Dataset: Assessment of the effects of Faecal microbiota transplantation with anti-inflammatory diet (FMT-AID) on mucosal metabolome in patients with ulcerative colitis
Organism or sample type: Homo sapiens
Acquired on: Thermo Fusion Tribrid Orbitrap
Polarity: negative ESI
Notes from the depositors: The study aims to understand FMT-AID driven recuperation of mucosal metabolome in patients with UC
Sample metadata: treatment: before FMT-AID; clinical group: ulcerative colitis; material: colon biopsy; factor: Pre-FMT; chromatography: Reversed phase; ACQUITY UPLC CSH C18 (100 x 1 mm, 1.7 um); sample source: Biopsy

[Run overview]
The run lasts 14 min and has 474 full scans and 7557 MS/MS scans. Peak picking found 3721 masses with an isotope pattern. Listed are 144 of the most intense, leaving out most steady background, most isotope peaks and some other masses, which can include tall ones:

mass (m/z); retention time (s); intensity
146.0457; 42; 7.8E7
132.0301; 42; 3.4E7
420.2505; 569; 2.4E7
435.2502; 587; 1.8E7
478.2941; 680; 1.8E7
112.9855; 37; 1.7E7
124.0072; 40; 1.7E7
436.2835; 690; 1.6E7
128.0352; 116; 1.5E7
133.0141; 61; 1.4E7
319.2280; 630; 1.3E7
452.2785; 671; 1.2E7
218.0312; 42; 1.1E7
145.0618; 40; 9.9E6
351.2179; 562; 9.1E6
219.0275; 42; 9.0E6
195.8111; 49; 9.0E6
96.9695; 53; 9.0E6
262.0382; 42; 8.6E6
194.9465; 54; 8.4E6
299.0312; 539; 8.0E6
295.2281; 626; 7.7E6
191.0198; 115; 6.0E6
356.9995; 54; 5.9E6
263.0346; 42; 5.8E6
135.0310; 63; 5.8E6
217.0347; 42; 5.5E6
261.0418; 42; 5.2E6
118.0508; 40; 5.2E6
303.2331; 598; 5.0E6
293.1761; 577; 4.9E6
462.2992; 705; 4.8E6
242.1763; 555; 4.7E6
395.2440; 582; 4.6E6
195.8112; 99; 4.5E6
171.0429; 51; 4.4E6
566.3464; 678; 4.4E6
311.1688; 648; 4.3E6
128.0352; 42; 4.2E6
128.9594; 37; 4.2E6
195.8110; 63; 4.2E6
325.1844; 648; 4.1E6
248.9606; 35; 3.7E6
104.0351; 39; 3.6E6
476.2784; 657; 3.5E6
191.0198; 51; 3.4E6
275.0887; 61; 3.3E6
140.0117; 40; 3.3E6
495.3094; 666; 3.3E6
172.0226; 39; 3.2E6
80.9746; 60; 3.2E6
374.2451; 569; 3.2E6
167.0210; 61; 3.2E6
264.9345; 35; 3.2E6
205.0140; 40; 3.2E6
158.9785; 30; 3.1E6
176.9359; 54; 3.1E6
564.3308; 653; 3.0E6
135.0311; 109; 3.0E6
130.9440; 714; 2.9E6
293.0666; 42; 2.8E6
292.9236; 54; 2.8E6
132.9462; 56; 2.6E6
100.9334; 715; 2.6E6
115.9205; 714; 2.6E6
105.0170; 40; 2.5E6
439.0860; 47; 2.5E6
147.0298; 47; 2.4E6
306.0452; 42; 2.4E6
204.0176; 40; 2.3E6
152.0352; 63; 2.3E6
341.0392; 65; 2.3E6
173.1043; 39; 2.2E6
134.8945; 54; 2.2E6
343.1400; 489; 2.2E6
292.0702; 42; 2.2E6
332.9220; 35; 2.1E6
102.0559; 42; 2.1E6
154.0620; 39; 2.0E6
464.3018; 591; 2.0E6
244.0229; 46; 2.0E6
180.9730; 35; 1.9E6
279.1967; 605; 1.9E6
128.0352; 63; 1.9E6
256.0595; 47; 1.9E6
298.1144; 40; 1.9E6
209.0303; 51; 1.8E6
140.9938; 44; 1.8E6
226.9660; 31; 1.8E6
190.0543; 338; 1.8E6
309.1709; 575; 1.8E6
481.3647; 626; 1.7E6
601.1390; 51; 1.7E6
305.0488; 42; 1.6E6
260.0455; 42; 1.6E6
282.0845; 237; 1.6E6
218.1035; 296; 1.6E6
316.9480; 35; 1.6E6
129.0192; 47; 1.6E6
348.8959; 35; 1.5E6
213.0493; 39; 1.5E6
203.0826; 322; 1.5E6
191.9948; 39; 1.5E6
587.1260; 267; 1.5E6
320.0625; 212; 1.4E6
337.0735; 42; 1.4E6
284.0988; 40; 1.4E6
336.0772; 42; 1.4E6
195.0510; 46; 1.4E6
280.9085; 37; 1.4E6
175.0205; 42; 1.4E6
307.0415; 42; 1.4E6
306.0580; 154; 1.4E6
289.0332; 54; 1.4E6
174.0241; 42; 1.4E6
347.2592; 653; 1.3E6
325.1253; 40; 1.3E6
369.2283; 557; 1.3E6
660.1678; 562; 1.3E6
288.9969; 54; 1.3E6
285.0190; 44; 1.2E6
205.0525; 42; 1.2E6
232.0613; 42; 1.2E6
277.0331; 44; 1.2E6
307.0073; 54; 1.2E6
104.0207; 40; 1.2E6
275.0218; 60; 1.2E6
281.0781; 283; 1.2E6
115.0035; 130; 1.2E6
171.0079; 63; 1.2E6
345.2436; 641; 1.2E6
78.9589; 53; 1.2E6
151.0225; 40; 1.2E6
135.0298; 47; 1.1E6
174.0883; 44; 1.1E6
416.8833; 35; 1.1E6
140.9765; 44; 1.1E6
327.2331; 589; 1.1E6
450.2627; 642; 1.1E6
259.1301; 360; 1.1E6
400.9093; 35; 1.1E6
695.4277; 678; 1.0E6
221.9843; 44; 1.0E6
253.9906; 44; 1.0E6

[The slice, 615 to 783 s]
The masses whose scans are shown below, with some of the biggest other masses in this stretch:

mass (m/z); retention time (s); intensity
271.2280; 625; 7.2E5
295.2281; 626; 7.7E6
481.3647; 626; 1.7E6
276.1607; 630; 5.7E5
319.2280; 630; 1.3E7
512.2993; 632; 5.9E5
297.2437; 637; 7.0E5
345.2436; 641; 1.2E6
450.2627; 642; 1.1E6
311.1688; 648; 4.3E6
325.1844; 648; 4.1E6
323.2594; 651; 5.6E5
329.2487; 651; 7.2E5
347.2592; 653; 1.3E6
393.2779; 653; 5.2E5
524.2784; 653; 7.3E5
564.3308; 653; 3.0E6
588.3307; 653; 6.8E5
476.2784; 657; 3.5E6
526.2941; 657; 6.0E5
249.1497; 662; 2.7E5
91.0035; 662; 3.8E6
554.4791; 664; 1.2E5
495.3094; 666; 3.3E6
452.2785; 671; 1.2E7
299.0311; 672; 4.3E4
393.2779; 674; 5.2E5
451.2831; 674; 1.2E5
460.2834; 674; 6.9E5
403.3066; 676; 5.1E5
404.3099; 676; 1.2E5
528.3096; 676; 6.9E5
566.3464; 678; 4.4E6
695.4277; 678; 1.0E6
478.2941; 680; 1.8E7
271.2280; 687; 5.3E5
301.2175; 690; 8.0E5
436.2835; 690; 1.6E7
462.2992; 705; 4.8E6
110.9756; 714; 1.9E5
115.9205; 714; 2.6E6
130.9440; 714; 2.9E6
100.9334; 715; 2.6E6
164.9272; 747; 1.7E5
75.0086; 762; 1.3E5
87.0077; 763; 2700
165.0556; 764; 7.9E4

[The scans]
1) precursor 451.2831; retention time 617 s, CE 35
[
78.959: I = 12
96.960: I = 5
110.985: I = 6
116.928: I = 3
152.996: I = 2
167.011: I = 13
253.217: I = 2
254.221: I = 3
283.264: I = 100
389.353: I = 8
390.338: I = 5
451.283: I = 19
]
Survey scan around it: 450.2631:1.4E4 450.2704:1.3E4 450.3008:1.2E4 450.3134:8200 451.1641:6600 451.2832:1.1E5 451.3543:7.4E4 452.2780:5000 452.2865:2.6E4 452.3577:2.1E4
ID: Ion C22H44O7P-, likely [M-H]- of C22H45O7P; structure open. Likely class: Glycerophospholipids.
Peaks: m/z 451.283 C22H44O7P- precursor; m/z 283.264 C18H35O2-; m/z 167.011 C4H8O5P-; m/z 110.985 CH4O4P-; m/z 78.959 O3P-

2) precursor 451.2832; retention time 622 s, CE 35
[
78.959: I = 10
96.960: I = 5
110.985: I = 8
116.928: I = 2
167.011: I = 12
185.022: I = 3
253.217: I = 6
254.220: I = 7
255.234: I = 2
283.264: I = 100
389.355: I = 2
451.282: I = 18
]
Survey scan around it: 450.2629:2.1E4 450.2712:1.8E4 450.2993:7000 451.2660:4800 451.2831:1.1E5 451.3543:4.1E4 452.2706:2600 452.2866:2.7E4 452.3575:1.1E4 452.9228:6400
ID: Ion C22H44O7P-, likely [M-H]- of C22H45O7P; structure open. Likely class: Glycerophospholipids.
Peaks: m/z 451.282 C22H44O7P- precursor; m/z 283.264 C18H35O2-; m/z 253.217 C16H29O2-; m/z 167.011 C4H8O5P-; m/z 110.985 CH4O4P-; m/z 78.959 O3P-

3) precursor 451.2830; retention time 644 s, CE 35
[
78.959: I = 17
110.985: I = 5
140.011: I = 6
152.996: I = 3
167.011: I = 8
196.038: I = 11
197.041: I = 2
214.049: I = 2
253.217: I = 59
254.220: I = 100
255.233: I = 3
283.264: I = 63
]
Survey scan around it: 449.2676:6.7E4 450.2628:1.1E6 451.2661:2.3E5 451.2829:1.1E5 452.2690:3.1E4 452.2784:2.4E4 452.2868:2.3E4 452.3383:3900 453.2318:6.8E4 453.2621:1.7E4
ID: Ion C22H44O7P-, likely [M-H]- of C22H45O7P; structure open. The spectrum may be mixed.
Peaks: m/z 283.264 C18H35O2-; m/z 253.217 C16H29O2-; m/z 167.011 C4H8O5P-; m/z 110.985 CH4O4P-; m/z 78.959 O3P-
Candidates for C22H45O7P [M-H]-, with the chance of each: CCCCCCCCCCCCCCCCCC(=O)OCC(O)COP(=O)(O)OC: 44%; (2-methoxy-3-phosphonooxypropyl) octadecanoate, CCCCCCCCCCCCCCCCCC(=O)OCC(COP(=O)(O)O)OC: 5%; something else: 51%

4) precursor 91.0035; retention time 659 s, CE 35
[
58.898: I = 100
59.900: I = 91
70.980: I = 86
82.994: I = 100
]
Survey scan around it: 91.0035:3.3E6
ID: Likely inorganic or metal-containing ion.

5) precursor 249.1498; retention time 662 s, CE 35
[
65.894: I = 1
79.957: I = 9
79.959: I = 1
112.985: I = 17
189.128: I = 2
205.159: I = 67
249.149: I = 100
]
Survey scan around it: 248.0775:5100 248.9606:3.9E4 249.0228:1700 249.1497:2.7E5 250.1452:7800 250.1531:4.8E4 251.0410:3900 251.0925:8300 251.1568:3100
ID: Ion C15H21O3-, likely [M-H]- of C15H22O3; structure open.
Peaks: m/z 249.149 C15H21O3- precursor; m/z 205.159 C14H21O- (loss of CO2)
Candidates for C15H22O3 [M-H]-, with the chance of each: 3,5-Di-Tert-Butyl-4-Hydroxybenzoic Acid, CC(C)(C)c1cc(C(=O)O)cc(C(C)(C)C)c1O: 24%; 3,5-ditert-butyl-2-hydroxybenzoic acid, CC(C)(C)c1cc(C(=O)O)c(O)c(C(C)(C)C)c1: 6%; something else: 70%

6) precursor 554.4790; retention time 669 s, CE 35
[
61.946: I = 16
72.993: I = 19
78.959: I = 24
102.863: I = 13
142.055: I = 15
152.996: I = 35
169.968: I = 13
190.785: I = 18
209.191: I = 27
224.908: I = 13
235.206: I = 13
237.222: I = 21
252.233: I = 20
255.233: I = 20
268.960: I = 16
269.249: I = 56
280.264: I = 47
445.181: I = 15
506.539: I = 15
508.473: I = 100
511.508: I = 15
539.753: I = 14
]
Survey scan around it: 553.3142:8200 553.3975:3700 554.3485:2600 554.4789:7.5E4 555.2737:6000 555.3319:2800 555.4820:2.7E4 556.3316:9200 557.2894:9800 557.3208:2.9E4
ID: Composition C33H64NO5-; not identified further. Likely class: Sphingolipids.
Peaks: m/z 508.473 C32H62NO3- (loss of CH2O2); m/z 280.264 C18H34NO-; m/z 269.249 C17H33O2-; m/z 255.233 C16H31O2-; m/z 252.233 C16H30NO-; m/z 237.222 C16H29O-; m/z 235.206 C16H27O-; m/z 209.191 C14H25O-; m/z 72.993 C2HO3-

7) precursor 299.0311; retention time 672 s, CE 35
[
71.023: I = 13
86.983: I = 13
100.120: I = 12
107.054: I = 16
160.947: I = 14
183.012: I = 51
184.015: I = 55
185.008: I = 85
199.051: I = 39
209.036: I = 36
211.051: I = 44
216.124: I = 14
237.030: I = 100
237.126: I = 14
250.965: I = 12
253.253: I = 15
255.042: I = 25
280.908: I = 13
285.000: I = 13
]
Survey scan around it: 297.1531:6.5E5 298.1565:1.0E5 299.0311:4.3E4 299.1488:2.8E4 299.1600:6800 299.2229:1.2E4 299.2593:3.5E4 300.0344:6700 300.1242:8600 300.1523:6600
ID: Composition C14H7N2O6-; not identified further. The spectrum may be mixed.

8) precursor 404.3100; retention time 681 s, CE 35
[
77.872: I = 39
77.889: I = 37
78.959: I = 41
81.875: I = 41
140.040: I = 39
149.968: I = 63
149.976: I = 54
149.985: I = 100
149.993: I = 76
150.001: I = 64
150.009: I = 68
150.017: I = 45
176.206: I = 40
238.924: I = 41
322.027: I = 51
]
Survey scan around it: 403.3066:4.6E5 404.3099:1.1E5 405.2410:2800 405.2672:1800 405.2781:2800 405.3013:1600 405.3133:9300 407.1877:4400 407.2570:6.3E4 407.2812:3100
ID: Composition C22H43O6-; not identified further. The selected precursor is its M+1 isotope peak.

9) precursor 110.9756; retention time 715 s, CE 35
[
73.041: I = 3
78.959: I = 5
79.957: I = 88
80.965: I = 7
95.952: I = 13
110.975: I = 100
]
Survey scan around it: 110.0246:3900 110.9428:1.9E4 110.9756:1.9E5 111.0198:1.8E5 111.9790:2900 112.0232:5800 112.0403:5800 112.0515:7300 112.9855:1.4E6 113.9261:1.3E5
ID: Likely Methyl bisulfate, COS(=O)(=O)O (CH4O4S, [M-H]-). Likely class: Organic sulfuric acids and derivatives. The spectrum may be mixed.
Peaks: m/z 110.975 CH3O4S- precursor; m/z 80.965 HO3S- (loss of CH2O)
Candidates for CH4O4S [M-H]-, with the chance of each: Methyl bisulfate, COS(=O)(=O)O: 81%; something else: 19%

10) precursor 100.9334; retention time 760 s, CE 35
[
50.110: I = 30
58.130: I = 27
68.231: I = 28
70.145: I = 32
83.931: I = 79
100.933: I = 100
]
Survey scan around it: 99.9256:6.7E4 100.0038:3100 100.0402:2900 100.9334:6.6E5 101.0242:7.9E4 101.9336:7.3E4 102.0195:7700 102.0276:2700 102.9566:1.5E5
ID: Likely inorganic or metal-containing ion. A better scan would help confirm this.

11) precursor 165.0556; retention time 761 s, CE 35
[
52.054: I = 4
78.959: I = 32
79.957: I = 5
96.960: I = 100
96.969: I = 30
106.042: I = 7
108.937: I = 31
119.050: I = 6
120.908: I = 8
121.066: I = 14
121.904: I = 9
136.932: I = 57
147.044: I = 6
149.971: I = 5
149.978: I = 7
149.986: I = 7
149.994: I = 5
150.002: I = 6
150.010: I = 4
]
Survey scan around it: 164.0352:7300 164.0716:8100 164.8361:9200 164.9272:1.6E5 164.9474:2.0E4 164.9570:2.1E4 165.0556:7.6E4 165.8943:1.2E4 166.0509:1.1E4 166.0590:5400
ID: Composition C9H9O3-; not identified further. Much of the strong signal is not assigned to this ion. The spectrum may be mixed.

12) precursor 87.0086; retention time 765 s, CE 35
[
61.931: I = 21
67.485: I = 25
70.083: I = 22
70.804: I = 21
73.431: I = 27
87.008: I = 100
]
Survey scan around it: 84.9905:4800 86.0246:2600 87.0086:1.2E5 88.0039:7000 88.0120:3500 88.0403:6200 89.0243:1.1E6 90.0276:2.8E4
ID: Composition C3H3O3-; not identified further. Possibly formed in the source. Much of the strong signal is not assigned to this ion.

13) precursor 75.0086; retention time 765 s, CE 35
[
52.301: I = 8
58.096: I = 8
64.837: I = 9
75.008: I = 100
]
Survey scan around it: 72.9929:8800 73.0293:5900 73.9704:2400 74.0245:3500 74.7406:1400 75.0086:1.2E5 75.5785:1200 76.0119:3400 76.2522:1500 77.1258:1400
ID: Composition C2H3O3-; not identified further. A better scan would help confirm this.

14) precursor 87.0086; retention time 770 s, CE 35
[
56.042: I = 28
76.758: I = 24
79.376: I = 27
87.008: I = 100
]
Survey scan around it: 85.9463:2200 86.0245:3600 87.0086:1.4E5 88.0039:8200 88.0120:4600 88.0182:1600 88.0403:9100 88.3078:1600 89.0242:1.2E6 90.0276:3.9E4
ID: Composition C3H3O3-; not identified further. Possibly formed in the source.

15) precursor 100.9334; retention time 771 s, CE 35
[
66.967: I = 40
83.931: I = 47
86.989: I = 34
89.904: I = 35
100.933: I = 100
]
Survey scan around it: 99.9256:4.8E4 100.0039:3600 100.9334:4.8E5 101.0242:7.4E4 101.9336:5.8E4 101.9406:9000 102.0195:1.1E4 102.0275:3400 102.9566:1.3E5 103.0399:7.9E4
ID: Likely inorganic or metal-containing ion.

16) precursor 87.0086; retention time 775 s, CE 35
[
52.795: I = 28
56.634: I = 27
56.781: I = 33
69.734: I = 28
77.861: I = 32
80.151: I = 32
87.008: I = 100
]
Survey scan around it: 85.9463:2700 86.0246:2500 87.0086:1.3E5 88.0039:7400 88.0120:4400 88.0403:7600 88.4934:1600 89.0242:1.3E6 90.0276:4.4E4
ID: Ion formula probably C3H3O3-. Possibly formed in the source. Much of the strong signal is not assigned to this ion.

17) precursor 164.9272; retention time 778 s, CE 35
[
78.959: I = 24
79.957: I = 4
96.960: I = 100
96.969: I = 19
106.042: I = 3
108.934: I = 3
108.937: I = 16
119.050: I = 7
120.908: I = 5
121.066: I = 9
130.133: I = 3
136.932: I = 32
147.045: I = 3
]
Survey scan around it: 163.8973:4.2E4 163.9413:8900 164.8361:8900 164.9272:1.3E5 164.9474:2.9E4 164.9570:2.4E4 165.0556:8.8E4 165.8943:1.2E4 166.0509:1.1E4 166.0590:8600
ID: Likely inorganic or metal-containing ion. The spectrum may be mixed.

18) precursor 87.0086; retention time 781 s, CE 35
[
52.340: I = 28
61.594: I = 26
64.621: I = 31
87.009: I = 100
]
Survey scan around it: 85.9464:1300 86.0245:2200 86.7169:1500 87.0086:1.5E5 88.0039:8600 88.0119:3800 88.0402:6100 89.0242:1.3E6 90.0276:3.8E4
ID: Ion formula probably C3H3O3-. Possibly formed in the source.

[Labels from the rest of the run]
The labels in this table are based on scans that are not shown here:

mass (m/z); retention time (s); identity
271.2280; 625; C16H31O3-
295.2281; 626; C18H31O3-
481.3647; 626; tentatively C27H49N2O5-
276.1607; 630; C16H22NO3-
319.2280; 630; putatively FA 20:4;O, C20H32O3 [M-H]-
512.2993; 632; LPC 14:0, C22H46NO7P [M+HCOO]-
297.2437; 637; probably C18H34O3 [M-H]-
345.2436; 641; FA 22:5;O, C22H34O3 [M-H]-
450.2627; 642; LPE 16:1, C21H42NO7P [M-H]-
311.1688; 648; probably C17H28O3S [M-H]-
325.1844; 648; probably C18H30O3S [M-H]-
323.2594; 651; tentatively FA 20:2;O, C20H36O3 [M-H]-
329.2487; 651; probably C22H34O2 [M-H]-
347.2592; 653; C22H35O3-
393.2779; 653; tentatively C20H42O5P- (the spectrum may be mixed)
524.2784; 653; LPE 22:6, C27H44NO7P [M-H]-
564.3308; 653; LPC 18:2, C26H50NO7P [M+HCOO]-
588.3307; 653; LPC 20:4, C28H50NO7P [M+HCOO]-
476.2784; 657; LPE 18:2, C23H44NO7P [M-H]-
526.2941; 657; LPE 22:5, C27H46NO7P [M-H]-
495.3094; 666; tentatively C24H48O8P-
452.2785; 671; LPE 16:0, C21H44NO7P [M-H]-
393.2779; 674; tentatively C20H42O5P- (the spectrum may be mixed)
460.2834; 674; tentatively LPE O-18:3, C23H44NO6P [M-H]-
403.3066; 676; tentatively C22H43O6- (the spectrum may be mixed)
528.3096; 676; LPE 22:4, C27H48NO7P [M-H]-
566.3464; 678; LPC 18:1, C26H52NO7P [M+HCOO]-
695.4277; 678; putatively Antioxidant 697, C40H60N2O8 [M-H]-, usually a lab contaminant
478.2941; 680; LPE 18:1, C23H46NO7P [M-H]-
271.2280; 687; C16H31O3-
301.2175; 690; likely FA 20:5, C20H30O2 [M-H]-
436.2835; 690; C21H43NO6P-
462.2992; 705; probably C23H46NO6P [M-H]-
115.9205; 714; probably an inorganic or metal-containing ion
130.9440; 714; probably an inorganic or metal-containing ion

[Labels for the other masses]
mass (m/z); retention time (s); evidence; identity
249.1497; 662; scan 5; probably C15H22O3 [M-H]-
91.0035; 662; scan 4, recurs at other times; probably an inorganic or metal-containing ion (perhaps background, or a peak's tail)
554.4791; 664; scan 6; C33H64NO5-
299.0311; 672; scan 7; probably C14H7N2O6- (the spectrum may be mixed)
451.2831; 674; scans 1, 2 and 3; probably C22H45O7P [M-H]-
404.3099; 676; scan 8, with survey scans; probably an isotope peak of 403.3066
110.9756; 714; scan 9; likely Methyl bisulfate, CH4O4S [M-H]- (the spectrum may be mixed)
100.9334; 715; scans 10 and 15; probably an inorganic or metal-containing ion
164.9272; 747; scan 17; probably an inorganic or metal-containing ion
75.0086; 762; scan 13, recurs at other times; probably C2H3O3- (perhaps background, or a peak's tail)
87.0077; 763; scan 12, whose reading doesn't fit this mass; unassigned
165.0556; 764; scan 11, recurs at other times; probably C9H9O3- (the spectrum may be mixed) (perhaps background, or a peak's tail)